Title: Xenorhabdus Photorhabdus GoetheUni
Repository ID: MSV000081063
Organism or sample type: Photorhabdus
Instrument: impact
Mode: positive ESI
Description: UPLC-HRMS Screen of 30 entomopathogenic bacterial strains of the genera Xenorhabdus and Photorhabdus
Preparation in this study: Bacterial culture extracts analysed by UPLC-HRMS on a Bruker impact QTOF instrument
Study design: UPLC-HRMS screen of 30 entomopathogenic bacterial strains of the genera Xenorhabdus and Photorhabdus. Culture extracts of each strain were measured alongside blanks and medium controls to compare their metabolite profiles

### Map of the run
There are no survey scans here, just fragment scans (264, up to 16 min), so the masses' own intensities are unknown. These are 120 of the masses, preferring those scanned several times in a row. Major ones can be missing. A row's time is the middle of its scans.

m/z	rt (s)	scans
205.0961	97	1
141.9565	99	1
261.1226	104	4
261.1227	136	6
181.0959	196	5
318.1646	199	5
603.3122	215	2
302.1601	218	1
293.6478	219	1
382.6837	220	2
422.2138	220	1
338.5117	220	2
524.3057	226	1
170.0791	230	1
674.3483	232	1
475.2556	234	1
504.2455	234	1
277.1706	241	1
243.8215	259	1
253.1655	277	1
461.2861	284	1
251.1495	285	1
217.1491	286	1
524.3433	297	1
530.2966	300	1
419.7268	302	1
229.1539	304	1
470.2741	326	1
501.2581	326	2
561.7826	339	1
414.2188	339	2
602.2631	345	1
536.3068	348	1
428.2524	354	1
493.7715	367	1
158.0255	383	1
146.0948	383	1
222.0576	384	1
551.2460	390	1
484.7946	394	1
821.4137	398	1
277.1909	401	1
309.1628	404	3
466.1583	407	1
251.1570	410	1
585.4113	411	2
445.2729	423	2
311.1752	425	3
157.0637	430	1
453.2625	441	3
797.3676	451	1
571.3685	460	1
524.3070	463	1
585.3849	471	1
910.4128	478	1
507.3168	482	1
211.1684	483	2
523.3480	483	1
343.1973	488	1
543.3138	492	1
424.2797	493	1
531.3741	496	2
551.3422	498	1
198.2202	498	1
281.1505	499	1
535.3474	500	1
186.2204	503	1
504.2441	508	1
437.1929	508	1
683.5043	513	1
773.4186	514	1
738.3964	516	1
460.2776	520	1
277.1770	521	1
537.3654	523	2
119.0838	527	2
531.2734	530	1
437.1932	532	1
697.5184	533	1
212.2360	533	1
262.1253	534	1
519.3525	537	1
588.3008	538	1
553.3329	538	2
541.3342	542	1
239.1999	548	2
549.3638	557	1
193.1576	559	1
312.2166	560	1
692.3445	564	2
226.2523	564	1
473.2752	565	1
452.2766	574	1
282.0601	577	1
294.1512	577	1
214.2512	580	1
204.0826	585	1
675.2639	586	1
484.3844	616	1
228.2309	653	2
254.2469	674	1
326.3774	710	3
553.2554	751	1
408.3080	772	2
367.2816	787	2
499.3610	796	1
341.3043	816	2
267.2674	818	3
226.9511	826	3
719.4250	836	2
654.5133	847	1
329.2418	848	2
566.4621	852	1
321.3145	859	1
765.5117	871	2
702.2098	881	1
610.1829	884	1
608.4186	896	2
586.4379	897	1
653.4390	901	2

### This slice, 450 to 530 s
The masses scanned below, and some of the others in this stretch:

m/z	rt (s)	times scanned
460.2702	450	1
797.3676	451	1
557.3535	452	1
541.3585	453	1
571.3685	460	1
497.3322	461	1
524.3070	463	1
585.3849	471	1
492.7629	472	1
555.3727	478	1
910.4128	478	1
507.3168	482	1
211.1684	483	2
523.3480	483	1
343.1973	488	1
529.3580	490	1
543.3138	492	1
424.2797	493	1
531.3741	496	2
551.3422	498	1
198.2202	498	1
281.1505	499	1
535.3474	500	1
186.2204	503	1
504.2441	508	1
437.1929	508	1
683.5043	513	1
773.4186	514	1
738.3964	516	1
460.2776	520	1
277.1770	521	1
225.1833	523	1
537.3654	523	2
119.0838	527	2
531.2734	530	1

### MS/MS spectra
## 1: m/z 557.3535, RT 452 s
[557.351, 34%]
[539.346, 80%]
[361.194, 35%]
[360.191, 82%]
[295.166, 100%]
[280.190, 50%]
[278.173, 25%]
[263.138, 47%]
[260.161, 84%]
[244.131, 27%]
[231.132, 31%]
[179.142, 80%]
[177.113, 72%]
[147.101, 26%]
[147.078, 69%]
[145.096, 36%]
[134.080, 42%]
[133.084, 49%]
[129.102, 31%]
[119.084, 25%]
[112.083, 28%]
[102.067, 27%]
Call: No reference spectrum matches. Candidate ion formulas, none certain: C32H49N2O6+, score 0.25. Low-mass fragments fit 134.080 C5H12NO3+.

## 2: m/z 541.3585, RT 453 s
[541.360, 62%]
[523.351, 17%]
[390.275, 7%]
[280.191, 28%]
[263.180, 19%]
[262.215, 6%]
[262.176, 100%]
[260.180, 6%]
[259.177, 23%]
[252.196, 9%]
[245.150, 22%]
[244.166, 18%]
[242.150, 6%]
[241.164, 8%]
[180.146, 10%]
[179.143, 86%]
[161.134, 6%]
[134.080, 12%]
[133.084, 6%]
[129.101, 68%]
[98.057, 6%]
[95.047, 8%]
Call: Tentatively Luminmycin B, CCCCCCCC=CC=CC(=O)NC(C(=O)NC(CCCCN)C(=O)NC(C)C(O)CC(=O)O)C(C)O or a related isomer (C27H48N4O7, [M+H]+).
Assigned peaks: 541.360: C27H49N4O7+ precursor | 262.215: C17H28NO+ | 252.196: C15H26NO2+ | 241.164: C11H21N4O2+ | 179.143: C12H19O+ | 134.080: C5H12NO3+ | 129.101: C6H13N2O+

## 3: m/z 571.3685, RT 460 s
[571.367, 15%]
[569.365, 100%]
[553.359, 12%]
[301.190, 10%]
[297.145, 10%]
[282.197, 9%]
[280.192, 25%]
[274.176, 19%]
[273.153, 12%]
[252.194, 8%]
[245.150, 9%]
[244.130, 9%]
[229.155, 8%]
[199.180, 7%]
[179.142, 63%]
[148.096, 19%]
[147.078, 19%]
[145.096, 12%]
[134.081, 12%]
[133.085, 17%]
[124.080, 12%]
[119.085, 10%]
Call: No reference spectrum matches. No confident formula. Neutral losses: H2O to 553.359. Low-mass fragments fit 119.085 C9H11+.

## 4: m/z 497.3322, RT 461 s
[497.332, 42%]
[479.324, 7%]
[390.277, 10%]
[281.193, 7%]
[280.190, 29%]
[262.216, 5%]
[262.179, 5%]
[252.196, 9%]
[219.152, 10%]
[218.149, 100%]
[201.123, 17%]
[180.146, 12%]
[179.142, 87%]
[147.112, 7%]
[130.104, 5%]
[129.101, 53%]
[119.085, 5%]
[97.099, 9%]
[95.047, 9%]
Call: Tentatively Luminmycin C, CCCCCCCC=CC=CC(=O)NC(C(=O)NC(CCCCN)C(=O)NC(C)C(=O)O)C(C)O or a related isomer (C25H44N4O6, [M+H]+). Likely class: Carboxylic acids and derivatives.
Assigned peaks: 497.332: C25H45N4O6+ precursor | 390.277: C20H40NO6+ | 280.190: C16H26NO3+ | 262.216: C17H28NO+ | 262.179: C16H24NO2+ | 252.196: C15H26NO2+ | 201.123: C9H17N2O3+ | 179.142: C12H19O+ | 147.112: C6H15N2O2+ | 129.101: C6H13N2O+ | 119.085: C9H11+ | 97.099: C7H13+
Structure candidates for C25H44N4O6 [M+H]+, most likely first: Luminmycin C, CCCCCCCC=CC=CC(=O)NC(C(=O)NC(CCCCN)C(=O)NC(C)C(=O)O)C(C)O (41%) | something else (59%)

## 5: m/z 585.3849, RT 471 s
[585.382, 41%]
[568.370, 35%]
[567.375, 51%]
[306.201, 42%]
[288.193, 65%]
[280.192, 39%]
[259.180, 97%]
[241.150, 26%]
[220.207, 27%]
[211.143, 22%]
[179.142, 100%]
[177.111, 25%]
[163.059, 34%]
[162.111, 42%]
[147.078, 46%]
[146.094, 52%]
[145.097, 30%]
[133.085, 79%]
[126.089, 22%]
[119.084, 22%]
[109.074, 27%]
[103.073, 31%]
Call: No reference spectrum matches. Candidate ion formulas, none certain: C34H53N2O6+, score 0.20. Neutral losses: H2O to 567.375.

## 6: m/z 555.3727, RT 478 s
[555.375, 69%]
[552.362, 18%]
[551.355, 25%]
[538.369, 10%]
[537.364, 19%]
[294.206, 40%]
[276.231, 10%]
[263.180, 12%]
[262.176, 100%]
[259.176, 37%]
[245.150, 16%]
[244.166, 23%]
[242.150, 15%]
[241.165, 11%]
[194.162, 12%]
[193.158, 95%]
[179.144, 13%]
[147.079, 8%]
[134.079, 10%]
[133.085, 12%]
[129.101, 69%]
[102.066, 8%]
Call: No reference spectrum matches. Candidate ion formulas, none certain: C33H51N2O5+, score 0.33; C28H51N4O7+, score 0.18. Low-mass fragments fit 134.079 C5H12NO3+.

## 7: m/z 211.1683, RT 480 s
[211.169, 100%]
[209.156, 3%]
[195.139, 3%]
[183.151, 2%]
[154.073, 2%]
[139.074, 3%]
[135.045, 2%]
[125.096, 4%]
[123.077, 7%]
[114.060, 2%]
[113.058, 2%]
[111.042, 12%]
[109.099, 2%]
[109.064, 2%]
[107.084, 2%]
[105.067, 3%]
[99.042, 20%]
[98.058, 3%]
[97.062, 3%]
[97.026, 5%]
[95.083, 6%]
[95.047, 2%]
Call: Ion formula C13H23O2+; adduct and structure open.
Assigned peaks: 211.169: C13H23O2+ precursor | 139.074: C8H11O2+ (C5H12 lost) | 125.096: C8H13O+ (C5H10O lost) | 113.058: C6H9O2+ (C7H14 lost) | 111.042: C6H7O2+ | 109.099: C8H13+ | 109.064: C7H9O+ | 107.084: C8H11+ | 105.067: C8H9+ | 99.042: C5H7O2+ | 97.062: C6H9O+ | 97.026: C5H5O2+ | 95.083: C7H11+ | 95.047: C6H7O+

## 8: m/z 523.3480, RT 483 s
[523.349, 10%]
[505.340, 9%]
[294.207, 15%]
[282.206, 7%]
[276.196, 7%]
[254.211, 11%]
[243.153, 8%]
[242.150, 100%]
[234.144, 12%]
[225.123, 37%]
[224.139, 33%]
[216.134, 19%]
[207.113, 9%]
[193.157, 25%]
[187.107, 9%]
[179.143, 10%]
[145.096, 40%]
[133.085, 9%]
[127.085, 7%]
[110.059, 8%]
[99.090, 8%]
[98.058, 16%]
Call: C27H47N4O6+; most likely C27H46N4O6 as [M+H]+. No structure assigned. Likely class: Carboxylic acids and derivatives.
Assigned peaks: 523.349: C27H47N4O6+ precursor | 282.206: C16H28NO3+ | 276.196: C17H26NO2+ | 254.211: C15H28NO2+ | 193.157: C13H21O+ | 187.107: C8H15N2O3+ | 179.143: C12H19O+ | 145.096: C6H13N2O2+ | 127.085: C6H11N2O+ | 110.059: C6H8NO+ | 99.090: C5H11N2+ | 98.058: C5H8NO+

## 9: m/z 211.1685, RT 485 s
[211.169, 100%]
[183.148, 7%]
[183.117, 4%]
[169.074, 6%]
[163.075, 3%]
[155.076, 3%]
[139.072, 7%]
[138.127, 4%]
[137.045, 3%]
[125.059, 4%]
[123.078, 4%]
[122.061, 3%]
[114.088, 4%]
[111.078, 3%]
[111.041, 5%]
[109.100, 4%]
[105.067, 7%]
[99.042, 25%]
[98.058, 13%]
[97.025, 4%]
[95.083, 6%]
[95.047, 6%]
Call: Tentative composition C13H23O2+.

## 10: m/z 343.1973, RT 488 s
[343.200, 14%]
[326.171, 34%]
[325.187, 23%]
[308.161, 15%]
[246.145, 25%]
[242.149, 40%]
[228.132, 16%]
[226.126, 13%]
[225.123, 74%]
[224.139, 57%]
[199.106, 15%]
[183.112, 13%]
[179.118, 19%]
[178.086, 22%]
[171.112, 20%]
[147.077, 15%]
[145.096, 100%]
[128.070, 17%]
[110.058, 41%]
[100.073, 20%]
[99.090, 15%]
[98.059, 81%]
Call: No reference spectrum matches. Candidate ion formulas, none certain: C20H27N2O3+, score 0.48; C15H27N4O5+, score 0.42; C18H28N2NaO3+, score 0.08. Neutral losses: NH3 to 326.171, H2O to 325.187, H2O + NH3 to 308.161. Low-mass fragments fit 99.090 C5H11N2+.

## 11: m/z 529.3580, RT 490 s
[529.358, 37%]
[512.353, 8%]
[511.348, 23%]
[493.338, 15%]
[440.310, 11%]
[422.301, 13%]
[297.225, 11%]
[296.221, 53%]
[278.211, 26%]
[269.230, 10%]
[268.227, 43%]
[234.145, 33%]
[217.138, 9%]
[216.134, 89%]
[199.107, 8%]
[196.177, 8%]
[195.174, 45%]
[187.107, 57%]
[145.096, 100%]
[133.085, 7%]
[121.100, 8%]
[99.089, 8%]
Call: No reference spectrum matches. Candidate ion formulas, none certain: C31H49N2O5+, score 0.42; C26H49N4O7+, score 0.17. Neutral losses: H2O to 511.348, 2 H2O to 493.338. Low-mass fragments fit 99.089 C5H11N2+.

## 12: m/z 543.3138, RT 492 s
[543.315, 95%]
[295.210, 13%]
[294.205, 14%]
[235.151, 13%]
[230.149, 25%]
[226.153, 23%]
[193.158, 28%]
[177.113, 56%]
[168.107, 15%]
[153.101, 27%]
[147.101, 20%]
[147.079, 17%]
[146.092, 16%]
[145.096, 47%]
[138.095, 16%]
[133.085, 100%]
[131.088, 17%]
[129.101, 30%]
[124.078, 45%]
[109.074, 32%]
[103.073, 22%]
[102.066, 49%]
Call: Tentatively Glidobactin A, CCCCCCCC=CCCC(=O)N=C(C(=O)NC1CC(O)CCNC(=O)C=CC(C)NC1=O)C(C)O or a related isomer (C27H44N4O6, [M+Na]+). This ion alone may not settle the call.
Assigned peaks: 543.315: C27H44N4NaO6+ precursor | 193.158: C13H21O+ | 153.101: C8H13N2O+ | 147.101: C7H15O3+ | 147.079: C10H11O+ | 129.101: C6H13N2O+ | 103.073: C5H11O2+ | 102.066: C3H8N3O+

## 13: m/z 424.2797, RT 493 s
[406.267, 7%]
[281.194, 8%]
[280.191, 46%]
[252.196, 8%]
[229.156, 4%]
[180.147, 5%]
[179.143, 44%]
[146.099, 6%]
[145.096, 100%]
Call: Tentative composition C22H38N3O5+.
Assigned peaks: 406.267: C22H36N3O4+ (H2O lost) | 252.196: C15H26NO2+ | 229.156: C16H21O+ | 179.143: C12H19O+ | 145.096: C6H13N2O2+

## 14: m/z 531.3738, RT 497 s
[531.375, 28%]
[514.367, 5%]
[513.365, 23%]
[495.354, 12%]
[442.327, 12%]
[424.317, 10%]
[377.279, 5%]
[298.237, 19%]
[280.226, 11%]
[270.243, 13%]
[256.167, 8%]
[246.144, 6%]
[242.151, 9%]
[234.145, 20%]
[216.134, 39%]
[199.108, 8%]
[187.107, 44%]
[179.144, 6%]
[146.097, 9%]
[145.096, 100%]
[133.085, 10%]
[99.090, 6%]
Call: C26H51N4O7+; most likely C26H50N4O7 as [M+H]+. No structure assigned.
Assigned peaks: 531.375: C26H51N4O7+ precursor | 513.365: C26H49N4O6+ (H2O lost) | 495.354: C26H47N4O5+ (2 H2O lost) | 424.317: C23H42N3O4+ | 298.237: C17H32NO3+ | 280.226: C17H30NO2+ | 270.243: C16H32NO2+ | 256.167: C17H22NO+ | 242.151: C16H20NO+ | 187.107: C8H15N2O3+ | 145.096: C6H13N2O2+ | 99.090: C5H11N2+

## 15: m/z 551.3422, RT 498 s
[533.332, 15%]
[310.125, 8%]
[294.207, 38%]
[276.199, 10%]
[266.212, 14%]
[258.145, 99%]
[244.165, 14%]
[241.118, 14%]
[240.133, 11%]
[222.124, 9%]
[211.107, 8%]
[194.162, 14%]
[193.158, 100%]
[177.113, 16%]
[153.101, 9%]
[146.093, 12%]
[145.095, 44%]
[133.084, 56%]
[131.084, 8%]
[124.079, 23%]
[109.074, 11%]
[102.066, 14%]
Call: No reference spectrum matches. Candidate ion formulas, none certain: C28H47N4O7+, score 0.16. Neutral losses: H2O to 533.332.

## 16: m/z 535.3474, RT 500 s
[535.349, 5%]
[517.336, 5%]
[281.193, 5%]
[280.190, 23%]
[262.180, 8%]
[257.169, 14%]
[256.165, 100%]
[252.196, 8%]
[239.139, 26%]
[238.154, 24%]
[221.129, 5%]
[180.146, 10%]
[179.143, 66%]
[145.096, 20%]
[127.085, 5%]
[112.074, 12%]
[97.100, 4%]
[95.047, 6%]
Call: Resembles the [M+H]+ spectrum of *N=C(C(=O)NC1CC(O)CCNC(=O)C=CC(C)NC1=O)C(C)O with * = one 12:1 acyl chain (m/z 521.3334); the precursor differs by +CH2. Formula C28H46N4O6, [M+H]+. Likely change: one more CH2 (methylated form or homolog).
Assigned peaks: 535.349: C28H47N4O6+ precursor | 517.336: C28H45N4O5+ (H2O lost) | 262.180: C16H24NO2+ | 252.196: C15H26NO2+ | 221.129: C17H17+ | 179.143: C12H19O+ | 145.096: C6H13N2O2+ | 127.085: C6H11N2O+ | 112.074: C6H10NO+ | 97.100: C7H13+ | 95.047: C6H7O+

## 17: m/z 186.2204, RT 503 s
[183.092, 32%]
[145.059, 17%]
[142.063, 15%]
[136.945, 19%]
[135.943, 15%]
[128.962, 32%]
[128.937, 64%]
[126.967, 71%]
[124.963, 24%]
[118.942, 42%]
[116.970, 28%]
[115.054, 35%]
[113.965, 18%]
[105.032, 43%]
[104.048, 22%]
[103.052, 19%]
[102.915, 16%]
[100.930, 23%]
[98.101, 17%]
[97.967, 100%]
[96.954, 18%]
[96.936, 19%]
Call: Tentative composition C12H28N+. Much of the strong signal is not assigned to this ion.

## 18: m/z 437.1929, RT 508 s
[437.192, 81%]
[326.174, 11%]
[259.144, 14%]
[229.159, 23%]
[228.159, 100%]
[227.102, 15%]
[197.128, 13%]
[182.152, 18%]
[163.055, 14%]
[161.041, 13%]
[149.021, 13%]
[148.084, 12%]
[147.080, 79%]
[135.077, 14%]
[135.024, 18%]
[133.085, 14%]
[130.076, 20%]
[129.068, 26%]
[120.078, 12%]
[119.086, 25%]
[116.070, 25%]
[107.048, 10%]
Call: Tentative composition C24H30NaO6+. This scan alone may not settle the call.
Assigned peaks: 437.192: C24H30NaO6+ precursor | 229.159: C16H21O+ | 161.041: C4H10NaO5+ | 147.080: C10H11O+ | 135.077: C7H12NaO+ | 119.086: C9H11+ | 107.048: C7H7O+

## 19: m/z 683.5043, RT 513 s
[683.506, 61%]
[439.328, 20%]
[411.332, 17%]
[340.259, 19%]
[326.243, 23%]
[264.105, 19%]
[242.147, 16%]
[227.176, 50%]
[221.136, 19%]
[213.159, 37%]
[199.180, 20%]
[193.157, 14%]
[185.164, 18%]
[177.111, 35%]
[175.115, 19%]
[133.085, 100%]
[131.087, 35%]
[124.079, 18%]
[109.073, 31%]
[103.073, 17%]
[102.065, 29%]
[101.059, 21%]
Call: C35H67N6O7+; most likely C35H66N6O7 as [M+H]+. No structure assigned. This scan alone may not settle the call.
Assigned peaks: 683.506: C35H67N6O7+ precursor | 439.328: C23H43N4O4+ | 411.332: C22H43N4O3+ | 242.147: C11H20N3O3+ | 227.176: C17H23+ | 213.159: C11H21N2O2+ | 199.180: C11H23N2O+ | 193.157: C13H21O+ | 185.164: C10H21N2O+ | 109.073: C6H9N2+ | 102.065: C3H8N3O+ | 101.059: C5H9O2+

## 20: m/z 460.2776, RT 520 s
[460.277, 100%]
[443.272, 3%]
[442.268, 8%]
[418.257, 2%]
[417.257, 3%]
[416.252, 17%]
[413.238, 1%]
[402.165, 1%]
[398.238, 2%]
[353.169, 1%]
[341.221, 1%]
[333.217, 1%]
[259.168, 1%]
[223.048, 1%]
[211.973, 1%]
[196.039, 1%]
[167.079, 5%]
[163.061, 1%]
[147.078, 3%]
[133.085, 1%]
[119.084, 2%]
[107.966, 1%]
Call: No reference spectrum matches. Candidate ion formulas, none certain: C25H38N3O5+, score 0.59. If right, neutral C25H37N3O5, [M+H]+. Assuming C25H38N3O5+: assigned ions: 442.268 C25H36N3O4+, 416.252 C23H34N3O4+, 413.238 C24H33N2O4+, 398.238 C23H32N3O3+, 353.169 C22H25O4+, 341.221 C21H29N2O2+, 259.168 C17H23O2+, 223.048 C13H7N2O2+, 167.079 C8H11N2O2+, 119.084 C9H11+. Neutral losses: H2O to 442.268.

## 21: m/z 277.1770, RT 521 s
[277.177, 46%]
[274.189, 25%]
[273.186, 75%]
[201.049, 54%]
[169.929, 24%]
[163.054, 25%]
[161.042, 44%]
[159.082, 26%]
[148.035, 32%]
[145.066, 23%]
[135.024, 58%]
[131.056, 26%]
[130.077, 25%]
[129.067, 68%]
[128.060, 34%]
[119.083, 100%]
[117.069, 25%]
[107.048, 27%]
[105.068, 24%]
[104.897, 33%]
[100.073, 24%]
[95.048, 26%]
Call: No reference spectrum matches. No confident formula. Low-mass fragments fit 117.069 C9H9+.

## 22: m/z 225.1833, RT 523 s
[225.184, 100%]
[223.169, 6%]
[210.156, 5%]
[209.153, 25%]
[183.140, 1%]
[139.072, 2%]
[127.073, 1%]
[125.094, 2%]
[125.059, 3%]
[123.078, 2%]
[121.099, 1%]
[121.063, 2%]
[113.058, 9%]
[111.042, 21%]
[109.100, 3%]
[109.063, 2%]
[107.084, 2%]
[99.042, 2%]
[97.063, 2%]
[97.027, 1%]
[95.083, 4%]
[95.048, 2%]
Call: C14H25O2+; most likely C14H24O2 as [M+H]+. No structure assigned. This scan alone may not settle the call.
Assigned peaks: 225.184: C14H25O2+ precursor | 209.153: C13H21O2+ (CH4 lost) | 139.072: C8H11O2+ (C6H14 lost) | 127.073: C7H11O2+ (C7H14 lost) | 125.094: C8H13O+ | 125.059: C7H9O2+ | 123.078: C8H11O+ | 121.099: C9H13+ | 121.063: C8H9O+ | 113.058: C6H9O2+ | 111.042: C6H7O2+ | 109.100: C8H13+ | 109.063: C7H9O+ | 107.084: C8H11+ | 99.042: C5H7O2+ | 97.063: C6H9O+ | 97.027: C5H5O2+ | 95.083: C7H11+ | 95.048: C6H7O+

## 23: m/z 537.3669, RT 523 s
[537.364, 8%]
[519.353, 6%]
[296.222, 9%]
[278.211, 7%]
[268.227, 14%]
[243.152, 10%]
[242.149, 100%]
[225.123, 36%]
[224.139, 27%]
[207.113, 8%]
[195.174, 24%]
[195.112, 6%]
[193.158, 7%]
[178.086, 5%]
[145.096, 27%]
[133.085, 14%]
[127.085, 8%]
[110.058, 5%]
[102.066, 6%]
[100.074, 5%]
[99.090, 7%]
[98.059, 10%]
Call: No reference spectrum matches. Candidate ion formulas, none certain: C33H49N2O4+, score 0.63. Assuming C33H49N2O4+: fragment formulas: 519.353 C33H47N2O3+, 278.211 C17H28NO2+, 268.227 C16H30NO2+, 195.174 C13H23O+, 195.112 C10H15N2O2+, 193.158 C13H21O+, 178.086 C10H12NO2+, 145.096 C6H13N2O2+, 127.085 C6H11N2O+, 110.058 C6H8NO+, 100.074 C5H10NO+, 99.090 C5H11N2+, 98.059 C5H8NO+.

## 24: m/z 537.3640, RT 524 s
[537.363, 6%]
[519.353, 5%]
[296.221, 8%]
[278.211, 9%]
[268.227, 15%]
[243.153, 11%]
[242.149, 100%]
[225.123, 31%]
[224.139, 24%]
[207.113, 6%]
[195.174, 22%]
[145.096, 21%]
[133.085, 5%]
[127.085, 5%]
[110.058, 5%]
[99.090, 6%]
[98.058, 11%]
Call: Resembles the [M+H]+ spectrum of *N=C(C(=O)NC1CC(O)CCNC(=O)C=CC(C)NC1=O)C(C)O with * = one 12:1 acyl chain (m/z 521.3334); the precursor differs by +CH4. That gives C28H48N4O6 ([M+H]+).
Assigned peaks: 537.363: C28H49N4O6+ precursor | 519.353: C28H47N4O5+ (H2O lost) | 296.221: C17H30NO3+ | 278.211: C17H28NO2+ | 268.227: C16H30NO2+ | 195.174: C13H23O+ | 145.096: C6H13N2O2+ | 127.085: C6H11N2O+ | 110.058: C6H8NO+ | 99.090: C5H11N2+

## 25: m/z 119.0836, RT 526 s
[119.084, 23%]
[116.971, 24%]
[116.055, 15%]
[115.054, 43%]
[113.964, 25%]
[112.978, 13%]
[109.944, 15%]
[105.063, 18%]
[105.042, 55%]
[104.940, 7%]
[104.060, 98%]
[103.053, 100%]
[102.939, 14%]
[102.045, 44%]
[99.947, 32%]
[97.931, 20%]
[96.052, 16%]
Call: Tentative composition C9H11+. This scan alone may not settle the call. Much of the strong signal is not assigned to this ion.

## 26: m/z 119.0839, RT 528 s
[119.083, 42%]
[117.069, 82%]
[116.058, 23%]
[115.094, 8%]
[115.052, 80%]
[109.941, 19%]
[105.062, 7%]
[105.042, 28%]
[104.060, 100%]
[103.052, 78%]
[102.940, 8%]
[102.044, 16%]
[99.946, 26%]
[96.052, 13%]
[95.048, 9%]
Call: Tentative composition C9H11+.

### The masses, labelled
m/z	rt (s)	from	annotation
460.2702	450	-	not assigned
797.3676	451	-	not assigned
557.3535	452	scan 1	not assigned
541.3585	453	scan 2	tentatively Luminmycin B or an isomer, C27H48N4O7 [M+H]+
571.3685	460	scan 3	not assigned
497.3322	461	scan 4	tentatively Luminmycin C or an isomer, C25H44N4O6 [M+H]+
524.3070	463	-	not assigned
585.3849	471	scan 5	not assigned
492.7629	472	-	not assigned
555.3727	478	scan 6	not assigned
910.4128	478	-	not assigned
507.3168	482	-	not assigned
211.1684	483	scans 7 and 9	C13H23O2+
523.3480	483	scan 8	probably C27H46N4O6 [M+H]+
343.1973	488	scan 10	not assigned
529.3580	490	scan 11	not assigned
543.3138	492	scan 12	tentatively Glidobactin A or an isomer, C27H44N4O6 [M+Na]+
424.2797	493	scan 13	tentatively C22H38N3O5+
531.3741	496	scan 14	probably C26H50N4O7 [M+H]+
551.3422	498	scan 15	not assigned
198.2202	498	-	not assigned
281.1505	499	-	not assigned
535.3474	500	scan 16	probably C28H46N4O6 [M+H]+
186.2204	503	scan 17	tentatively C12H28N+ (the spectrum may be mixed)
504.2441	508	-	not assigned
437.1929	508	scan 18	tentatively C24H30NaO6+
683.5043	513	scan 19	probably C35H66N6O7 [M+H]+
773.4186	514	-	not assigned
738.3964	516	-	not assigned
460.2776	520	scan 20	not assigned
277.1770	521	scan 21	not assigned
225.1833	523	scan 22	probably C14H24O2 [M+H]+
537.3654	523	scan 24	probably C28H48N4O6 [M+H]+
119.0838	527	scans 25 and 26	tentatively C9H11+ (the spectrum may be mixed)
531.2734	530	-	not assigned